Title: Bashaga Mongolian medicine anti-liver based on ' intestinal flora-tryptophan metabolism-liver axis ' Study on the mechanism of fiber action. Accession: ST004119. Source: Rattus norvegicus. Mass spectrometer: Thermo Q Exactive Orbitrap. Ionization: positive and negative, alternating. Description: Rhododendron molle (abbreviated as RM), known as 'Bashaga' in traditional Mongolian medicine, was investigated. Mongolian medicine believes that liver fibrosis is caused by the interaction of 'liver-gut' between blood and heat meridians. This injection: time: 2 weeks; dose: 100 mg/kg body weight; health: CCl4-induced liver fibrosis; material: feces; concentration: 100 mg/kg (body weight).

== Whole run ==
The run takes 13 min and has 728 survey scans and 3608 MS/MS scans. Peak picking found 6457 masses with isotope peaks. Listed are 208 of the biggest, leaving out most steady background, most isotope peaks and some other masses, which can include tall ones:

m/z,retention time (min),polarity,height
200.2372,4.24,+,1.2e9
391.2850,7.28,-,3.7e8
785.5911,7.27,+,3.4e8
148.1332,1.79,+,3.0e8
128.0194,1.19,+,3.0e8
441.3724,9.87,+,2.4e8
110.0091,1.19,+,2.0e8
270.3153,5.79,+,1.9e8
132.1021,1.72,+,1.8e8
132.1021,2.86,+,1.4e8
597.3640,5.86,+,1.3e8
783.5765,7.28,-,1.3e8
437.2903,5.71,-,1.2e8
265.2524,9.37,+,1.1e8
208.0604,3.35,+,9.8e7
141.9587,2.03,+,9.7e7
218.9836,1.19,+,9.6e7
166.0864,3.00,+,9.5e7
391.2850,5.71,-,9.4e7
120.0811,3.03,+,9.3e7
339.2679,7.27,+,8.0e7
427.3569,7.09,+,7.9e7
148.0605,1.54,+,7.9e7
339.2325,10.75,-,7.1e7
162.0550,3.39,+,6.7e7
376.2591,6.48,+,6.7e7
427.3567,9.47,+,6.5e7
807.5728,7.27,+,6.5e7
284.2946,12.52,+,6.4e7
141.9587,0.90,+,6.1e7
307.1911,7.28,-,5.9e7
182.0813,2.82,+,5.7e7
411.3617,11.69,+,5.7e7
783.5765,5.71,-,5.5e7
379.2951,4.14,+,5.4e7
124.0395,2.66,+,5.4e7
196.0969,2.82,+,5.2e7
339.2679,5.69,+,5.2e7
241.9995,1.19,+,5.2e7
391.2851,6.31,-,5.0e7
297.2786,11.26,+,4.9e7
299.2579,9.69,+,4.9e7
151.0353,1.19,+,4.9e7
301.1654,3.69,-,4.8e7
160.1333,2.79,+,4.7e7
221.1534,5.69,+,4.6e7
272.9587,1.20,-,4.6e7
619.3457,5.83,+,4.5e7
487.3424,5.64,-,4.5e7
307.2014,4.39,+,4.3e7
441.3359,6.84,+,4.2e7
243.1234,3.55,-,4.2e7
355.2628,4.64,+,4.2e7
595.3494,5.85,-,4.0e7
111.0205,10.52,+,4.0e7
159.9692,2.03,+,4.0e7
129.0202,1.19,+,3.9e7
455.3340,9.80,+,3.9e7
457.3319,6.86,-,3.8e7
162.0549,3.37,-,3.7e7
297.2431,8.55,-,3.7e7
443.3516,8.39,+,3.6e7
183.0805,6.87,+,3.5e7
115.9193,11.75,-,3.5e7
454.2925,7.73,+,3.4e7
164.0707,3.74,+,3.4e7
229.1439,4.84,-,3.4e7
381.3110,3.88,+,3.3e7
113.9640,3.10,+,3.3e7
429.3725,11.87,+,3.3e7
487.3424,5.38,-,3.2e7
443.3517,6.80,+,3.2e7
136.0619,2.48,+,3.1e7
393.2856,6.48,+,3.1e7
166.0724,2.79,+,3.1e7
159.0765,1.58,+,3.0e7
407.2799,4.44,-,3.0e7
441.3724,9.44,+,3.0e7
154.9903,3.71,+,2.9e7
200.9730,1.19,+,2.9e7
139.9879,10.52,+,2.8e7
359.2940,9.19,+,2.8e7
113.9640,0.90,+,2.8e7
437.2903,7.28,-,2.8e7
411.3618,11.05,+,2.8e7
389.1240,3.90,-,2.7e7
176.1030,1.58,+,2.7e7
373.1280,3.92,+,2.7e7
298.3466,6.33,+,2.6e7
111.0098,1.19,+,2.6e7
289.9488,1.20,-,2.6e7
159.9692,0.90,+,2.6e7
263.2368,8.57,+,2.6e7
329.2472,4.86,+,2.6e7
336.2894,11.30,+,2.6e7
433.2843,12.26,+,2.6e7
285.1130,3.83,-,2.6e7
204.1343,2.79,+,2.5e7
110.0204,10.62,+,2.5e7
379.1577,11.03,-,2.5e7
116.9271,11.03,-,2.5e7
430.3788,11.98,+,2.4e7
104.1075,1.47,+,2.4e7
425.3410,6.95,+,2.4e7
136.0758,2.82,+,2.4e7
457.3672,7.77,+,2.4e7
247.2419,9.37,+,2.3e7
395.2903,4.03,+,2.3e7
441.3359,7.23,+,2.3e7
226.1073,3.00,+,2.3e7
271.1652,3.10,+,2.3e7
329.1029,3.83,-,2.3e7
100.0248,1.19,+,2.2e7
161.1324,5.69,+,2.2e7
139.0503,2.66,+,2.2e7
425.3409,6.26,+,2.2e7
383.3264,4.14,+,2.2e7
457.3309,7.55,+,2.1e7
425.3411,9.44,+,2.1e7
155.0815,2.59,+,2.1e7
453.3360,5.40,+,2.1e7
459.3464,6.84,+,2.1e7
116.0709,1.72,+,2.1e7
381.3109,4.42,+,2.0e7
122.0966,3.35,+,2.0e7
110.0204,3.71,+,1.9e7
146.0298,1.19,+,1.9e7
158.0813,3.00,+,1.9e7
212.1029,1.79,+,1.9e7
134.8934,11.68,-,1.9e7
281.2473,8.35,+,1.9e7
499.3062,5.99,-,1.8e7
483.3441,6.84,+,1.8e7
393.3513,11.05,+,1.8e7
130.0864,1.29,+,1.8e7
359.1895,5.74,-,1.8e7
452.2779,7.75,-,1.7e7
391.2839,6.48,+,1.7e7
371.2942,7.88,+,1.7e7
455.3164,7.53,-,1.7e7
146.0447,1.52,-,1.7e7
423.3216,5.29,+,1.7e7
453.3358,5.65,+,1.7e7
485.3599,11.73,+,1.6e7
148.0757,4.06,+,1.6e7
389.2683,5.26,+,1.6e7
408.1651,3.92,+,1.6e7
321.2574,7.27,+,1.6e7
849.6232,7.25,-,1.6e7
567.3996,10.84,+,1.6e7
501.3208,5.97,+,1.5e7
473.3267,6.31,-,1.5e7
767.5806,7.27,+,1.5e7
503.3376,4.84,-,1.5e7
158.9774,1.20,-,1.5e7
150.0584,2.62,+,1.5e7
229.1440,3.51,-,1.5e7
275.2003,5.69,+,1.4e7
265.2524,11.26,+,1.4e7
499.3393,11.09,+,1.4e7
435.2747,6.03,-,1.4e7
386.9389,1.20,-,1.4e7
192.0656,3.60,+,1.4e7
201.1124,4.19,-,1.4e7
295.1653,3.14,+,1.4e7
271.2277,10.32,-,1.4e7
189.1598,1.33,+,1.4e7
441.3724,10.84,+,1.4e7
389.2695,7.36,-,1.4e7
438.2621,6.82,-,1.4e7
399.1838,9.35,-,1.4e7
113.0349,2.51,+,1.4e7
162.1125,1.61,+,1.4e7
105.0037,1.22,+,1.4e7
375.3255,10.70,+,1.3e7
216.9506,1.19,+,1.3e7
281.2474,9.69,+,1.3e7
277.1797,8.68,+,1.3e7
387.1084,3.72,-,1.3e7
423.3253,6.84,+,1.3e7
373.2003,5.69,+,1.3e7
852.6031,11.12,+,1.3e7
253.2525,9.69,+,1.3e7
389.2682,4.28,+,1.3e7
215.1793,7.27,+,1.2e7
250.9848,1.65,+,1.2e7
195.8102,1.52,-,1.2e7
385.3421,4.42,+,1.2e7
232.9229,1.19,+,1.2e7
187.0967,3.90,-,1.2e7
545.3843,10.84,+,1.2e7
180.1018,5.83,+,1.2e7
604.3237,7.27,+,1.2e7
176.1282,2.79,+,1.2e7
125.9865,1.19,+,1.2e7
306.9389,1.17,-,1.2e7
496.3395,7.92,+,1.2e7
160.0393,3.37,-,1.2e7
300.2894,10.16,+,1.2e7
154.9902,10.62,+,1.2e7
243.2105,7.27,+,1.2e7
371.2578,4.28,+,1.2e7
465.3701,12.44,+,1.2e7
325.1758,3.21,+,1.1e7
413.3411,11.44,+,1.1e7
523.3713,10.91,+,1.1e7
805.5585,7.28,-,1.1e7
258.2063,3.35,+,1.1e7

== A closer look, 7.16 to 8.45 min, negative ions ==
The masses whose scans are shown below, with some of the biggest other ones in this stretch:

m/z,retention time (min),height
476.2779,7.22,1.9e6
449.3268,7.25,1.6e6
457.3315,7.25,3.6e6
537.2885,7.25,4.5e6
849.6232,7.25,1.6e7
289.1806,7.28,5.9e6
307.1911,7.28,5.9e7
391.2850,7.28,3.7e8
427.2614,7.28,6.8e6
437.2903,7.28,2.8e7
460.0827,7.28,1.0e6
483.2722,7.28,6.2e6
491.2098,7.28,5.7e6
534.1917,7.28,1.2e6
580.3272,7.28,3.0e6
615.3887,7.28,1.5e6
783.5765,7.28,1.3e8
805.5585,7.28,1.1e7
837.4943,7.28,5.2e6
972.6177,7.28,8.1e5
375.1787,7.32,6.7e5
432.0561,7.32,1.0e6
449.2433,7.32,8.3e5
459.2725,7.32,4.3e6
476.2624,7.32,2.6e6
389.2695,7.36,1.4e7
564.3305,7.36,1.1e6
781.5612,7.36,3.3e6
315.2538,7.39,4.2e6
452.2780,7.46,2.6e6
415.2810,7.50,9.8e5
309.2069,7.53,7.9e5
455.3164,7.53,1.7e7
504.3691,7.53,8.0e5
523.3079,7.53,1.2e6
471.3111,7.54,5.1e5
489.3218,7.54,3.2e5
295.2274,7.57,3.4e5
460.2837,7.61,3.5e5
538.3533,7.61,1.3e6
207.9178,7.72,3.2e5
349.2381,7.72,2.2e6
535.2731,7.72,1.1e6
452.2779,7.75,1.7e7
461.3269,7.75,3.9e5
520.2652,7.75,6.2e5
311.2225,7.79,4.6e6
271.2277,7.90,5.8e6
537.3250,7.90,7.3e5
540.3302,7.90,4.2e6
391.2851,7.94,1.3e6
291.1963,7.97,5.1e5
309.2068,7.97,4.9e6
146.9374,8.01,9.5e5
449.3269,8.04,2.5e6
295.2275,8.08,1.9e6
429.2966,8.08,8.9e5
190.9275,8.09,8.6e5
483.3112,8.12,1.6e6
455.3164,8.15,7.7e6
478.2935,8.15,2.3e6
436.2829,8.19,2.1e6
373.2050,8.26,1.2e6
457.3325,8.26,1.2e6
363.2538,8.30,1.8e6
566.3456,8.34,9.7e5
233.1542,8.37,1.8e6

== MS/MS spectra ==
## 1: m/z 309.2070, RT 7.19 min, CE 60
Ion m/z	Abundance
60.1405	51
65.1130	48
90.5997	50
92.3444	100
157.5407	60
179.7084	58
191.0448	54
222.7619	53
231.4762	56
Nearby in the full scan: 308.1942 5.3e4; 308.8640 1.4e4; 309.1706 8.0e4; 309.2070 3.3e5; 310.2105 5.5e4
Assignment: Tentative composition C18H29O4-. A better scan would help confirm this. Some main peaks are unassigned, so the spectrum may be mixed.

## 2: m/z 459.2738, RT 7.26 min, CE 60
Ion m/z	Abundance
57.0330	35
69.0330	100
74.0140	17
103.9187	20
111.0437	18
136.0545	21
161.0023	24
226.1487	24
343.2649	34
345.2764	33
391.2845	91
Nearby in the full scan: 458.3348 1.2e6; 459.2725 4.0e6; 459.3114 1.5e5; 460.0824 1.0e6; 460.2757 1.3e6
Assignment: Tentative composition C25H40NaO6-. This ion alone may not settle the call. Estimated probability 0.73.
Fragment ions: 343.2649 = C23H35O2-; 136.0545 = C8H8O2-•; 111.0437 = C4H8NaO2-; 69.0330 = C2H6NaO-

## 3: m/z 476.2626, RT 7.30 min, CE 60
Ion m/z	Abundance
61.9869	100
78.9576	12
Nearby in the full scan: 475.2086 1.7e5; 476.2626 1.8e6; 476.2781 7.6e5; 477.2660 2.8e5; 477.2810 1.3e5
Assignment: Tentative composition C24H39NNaO7-. This ion alone may not settle the call.

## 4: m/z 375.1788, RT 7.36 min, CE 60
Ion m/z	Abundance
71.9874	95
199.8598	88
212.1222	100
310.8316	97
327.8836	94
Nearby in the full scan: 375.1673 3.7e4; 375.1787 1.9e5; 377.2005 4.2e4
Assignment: Tentative composition C19H28NaO6-. This ion alone may not settle the call. Some main peaks are unassigned, so the spectrum may be mixed.

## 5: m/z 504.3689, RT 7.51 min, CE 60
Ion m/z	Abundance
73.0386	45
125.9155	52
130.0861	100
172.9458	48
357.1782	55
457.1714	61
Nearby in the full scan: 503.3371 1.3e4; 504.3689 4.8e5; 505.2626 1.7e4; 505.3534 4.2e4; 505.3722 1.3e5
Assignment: Tentative composition C30H50NO5-. A better scan would help confirm this. Some main peaks are unassigned, so the spectrum may be mixed.

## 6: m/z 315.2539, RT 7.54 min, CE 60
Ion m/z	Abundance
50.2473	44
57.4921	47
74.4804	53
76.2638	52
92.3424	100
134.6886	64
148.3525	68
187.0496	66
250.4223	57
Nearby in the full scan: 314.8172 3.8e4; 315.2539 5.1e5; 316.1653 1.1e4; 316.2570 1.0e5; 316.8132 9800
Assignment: The ion is C18H35O4-. A better scan would help confirm this. Some main peaks are unassigned, so the spectrum may be mixed.

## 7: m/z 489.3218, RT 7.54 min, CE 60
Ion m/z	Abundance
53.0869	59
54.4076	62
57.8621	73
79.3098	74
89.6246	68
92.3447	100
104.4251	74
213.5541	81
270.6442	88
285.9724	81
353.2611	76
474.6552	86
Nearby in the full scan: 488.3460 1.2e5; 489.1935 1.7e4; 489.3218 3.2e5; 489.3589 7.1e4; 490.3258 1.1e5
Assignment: Tentative composition C29H45O6-. Some main peaks are unassigned, so the spectrum may be mixed.

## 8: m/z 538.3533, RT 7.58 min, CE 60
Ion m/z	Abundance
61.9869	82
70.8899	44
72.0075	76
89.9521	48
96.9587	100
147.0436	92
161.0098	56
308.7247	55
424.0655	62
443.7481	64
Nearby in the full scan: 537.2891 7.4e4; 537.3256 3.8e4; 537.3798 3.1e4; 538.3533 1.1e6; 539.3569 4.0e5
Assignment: Tentative composition C33H48NO5-. A better scan would help confirm this. Some main peaks are unassigned, so the spectrum may be mixed.

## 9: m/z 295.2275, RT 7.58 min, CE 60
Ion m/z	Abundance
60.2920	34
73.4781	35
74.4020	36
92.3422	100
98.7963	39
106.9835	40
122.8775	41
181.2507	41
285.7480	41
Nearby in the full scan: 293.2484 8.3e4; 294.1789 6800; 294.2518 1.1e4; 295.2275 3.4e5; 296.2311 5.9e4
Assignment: Tentative composition C18H31O3-. Some main peaks are unassigned, so the spectrum may be mixed.

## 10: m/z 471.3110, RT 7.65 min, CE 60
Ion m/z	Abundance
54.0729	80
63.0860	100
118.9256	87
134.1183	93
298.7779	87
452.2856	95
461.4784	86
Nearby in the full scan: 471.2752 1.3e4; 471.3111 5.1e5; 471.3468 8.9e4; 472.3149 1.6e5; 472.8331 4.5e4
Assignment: Tentative composition C29H43O5-. A better scan would help confirm this. Some main peaks are unassigned, so the spectrum may be mixed.

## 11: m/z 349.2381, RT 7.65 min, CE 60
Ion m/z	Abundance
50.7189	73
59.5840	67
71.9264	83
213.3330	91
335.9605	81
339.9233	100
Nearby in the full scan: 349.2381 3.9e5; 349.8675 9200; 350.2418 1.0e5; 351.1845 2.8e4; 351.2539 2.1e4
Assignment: Tentative composition C21H33O4-. Some main peaks are unassigned, so the spectrum may be mixed.

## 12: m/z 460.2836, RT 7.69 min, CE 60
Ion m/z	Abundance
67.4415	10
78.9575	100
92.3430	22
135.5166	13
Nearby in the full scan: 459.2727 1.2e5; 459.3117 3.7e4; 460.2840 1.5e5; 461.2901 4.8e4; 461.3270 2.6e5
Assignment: Tentative composition C23H43NO6P-. This ion alone may not settle the call. Some main peaks are unassigned, so the spectrum may be mixed.

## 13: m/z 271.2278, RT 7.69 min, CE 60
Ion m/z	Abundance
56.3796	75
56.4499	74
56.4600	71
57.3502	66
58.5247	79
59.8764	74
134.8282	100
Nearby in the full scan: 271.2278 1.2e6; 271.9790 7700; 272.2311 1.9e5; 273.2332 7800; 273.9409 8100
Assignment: Tentative composition C16H31O3-. A better scan would help confirm this. Some main peaks are unassigned, so the spectrum may be mixed.

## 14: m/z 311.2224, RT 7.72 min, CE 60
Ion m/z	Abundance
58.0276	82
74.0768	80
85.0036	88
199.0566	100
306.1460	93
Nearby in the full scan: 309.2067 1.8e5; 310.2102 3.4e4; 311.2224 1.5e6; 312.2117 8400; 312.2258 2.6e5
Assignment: Tentative composition C18H31O4-. Some main peaks are unassigned, so the spectrum may be mixed.

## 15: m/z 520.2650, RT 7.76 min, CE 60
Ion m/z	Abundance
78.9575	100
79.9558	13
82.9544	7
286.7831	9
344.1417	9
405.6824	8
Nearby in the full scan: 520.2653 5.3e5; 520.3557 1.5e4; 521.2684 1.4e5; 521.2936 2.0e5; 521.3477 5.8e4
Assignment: Tentative composition C22H44NNaO9P-. This ion alone may not settle the call. Some main peaks are unassigned, so the spectrum may be mixed.

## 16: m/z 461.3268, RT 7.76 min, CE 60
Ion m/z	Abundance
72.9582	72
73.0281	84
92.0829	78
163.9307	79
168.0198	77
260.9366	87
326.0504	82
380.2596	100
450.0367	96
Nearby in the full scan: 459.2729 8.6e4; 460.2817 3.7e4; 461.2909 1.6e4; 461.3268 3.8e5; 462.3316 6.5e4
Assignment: Tentative composition C28H45O5-. A better scan would help confirm this. Some main peaks are unassigned, so the spectrum may be mixed.

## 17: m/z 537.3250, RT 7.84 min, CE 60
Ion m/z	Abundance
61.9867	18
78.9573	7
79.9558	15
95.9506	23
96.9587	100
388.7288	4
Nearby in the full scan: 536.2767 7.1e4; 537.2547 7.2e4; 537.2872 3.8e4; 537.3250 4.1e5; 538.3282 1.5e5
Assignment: Tentative composition C30H49O6S-. The call may need more than this one scan.

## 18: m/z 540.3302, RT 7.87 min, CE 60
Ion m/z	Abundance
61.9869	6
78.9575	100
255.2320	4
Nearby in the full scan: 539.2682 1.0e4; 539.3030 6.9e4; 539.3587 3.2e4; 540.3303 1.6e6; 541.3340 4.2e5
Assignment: Tentative composition C25H51NO9P-. Some main peaks are unassigned, so the spectrum may be mixed.

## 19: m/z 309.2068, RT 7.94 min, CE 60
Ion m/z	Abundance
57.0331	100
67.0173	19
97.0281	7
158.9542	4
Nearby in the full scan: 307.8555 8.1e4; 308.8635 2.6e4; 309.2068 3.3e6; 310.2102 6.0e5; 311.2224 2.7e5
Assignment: Tentative composition C18H29O4-. Some main peaks are unassigned, so the spectrum may be mixed.

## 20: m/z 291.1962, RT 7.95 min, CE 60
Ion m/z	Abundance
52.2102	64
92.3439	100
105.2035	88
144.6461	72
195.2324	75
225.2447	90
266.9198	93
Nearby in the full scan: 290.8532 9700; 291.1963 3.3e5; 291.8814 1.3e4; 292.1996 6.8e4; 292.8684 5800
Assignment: Tentative composition C18H27O3-. A better scan would help confirm this. Some main peaks are unassigned, so the spectrum may be mixed.

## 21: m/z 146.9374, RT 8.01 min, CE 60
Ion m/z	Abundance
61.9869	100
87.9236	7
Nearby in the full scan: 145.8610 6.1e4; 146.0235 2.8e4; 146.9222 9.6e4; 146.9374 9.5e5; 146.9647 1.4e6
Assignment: Likely inorganic or metal-containing ion. Estimated probability 0.80. The spectrum may be mixed.

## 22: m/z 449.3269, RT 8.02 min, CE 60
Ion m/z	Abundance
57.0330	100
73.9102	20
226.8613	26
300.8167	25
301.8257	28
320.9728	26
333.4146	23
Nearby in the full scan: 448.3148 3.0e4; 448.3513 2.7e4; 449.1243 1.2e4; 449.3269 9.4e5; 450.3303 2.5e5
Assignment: Tentative composition C27H45O5-. A better scan would help confirm this. Some main peaks are unassigned, so the spectrum may be mixed.

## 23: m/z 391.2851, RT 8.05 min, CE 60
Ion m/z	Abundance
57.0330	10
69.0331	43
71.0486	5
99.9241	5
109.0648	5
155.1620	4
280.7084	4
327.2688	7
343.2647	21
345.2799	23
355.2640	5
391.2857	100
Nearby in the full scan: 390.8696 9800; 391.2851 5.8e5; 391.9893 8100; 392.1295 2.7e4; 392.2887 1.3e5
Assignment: The ion is C24H39O4-.

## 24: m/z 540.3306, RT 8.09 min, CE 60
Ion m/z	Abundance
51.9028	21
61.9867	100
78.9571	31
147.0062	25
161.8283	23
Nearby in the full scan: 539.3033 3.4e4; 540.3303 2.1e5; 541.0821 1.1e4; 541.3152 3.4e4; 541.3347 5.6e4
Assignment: Tentative composition C25H51NO9P-. Some main peaks are unassigned, so the spectrum may be mixed.

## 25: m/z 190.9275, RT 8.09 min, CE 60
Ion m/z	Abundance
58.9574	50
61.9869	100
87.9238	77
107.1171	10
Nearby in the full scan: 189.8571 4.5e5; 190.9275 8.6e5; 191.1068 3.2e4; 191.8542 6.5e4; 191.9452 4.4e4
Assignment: Likely inorganic or metal-containing ion. Estimated probability 0.80.

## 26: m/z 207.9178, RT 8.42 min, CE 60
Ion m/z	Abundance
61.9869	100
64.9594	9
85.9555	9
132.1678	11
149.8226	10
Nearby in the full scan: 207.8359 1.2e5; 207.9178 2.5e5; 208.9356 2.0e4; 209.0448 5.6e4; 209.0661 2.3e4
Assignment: Likely inorganic or metal-containing ion. Estimated probability 0.65.

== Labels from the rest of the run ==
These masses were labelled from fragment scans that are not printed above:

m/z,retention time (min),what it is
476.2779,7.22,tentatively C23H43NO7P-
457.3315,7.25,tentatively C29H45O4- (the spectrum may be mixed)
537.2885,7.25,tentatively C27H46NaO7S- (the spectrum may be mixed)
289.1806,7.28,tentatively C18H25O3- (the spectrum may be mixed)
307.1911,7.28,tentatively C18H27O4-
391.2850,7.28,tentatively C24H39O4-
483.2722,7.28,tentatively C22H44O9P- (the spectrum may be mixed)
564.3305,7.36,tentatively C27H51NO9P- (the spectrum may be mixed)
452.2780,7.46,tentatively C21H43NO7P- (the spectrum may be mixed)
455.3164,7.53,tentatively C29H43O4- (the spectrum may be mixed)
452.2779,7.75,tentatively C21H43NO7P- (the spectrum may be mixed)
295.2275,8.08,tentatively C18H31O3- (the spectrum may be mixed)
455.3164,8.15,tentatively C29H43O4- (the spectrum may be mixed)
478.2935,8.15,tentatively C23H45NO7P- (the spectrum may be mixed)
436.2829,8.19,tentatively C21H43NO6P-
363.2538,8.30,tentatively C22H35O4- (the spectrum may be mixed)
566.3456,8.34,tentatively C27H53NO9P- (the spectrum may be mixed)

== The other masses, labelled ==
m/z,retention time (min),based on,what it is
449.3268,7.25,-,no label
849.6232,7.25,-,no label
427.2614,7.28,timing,probably [M+Cl]- of the molecule that gives 391.2850 (tentatively C24H40O4)
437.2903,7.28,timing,probably [M+HCOO]- of the molecule that gives 391.2850 (tentatively C24H40O4)
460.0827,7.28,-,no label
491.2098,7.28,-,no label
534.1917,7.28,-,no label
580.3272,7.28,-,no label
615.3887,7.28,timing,probably [2M-H]- of the molecule that gives 307.1911 (tentatively C18H28O4)
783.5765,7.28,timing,probably [2M-H]- of the molecule that gives 391.2850 (tentatively C24H40O4)
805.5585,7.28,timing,probably [2M+Na-2H]- of the molecule that gives 391.2850 (tentatively C24H40O4)
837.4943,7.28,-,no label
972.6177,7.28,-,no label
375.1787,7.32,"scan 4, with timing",probably [M-H+HCOONa]- of the molecule that gives 307.1911 (tentatively C18H28O4)
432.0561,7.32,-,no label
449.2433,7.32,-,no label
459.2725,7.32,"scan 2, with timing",probably [M-H+HCOONa]- of the molecule that gives 391.2850 (tentatively C24H40O4)
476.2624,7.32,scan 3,tentatively C24H39NNaO7-
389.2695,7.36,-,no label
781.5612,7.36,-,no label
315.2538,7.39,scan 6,probably C18H35O4- (the spectrum may be mixed)
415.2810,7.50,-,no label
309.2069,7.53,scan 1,tentatively C18H29O4- (the spectrum may be mixed)
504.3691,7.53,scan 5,tentatively C30H50NO5- (the spectrum may be mixed)
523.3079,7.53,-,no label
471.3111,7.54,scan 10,tentatively C29H43O5- (the spectrum may be mixed)
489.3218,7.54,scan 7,tentatively C29H45O6- (the spectrum may be mixed)
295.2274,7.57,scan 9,tentatively C18H31O3- (the spectrum may be mixed)
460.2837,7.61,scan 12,tentatively C23H43NO6P- (the spectrum may be mixed)
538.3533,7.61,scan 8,tentatively C33H48NO5- (the spectrum may be mixed)
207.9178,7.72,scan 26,probably an inorganic or metal-containing ion
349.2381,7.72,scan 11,tentatively C21H33O4- (the spectrum may be mixed)
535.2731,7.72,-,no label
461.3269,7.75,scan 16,tentatively C28H45O5- (the spectrum may be mixed)
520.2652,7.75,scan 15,tentatively C22H44NNaO9P- (the spectrum may be mixed)
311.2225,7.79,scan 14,tentatively C18H31O4- (the spectrum may be mixed)
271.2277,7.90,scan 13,tentatively C16H31O3- (the spectrum may be mixed)
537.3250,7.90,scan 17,tentatively C30H49O6S-
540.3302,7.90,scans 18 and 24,tentatively C25H51NO9P- (the spectrum may be mixed)
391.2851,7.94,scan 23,probably C24H39O4-
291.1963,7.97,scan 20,tentatively C18H27O3- (the spectrum may be mixed)
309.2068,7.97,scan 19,tentatively C18H29O4- (the spectrum may be mixed)
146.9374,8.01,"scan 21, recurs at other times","probably an inorganic or metal-containing ion (perhaps background, or a peak's tail)"
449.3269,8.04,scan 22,tentatively C27H45O5- (the spectrum may be mixed)
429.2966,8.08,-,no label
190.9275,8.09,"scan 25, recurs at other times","probably an inorganic or metal-containing ion (perhaps background, or a peak's tail)"
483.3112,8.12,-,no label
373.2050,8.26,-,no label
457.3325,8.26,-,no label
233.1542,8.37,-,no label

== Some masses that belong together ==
- At 7.28 min, 6 masses probably come from one molecule, C24H40O4: 391.2850 [M-H]-, 437.2903 [M+HCOO]-, 427.2614 [M+Cl]-, 459.2725 [M-H+HCOONa]-, 783.5765 [2M-H]- and 805.5585 [2M+Na-2H]-.
- At 7.28 min, 3 masses probably come from one molecule, C18H28O4: 307.1911 [M-H]-, 375.1787 [M-H+HCOONa]- and 615.3887 [2M-H]-.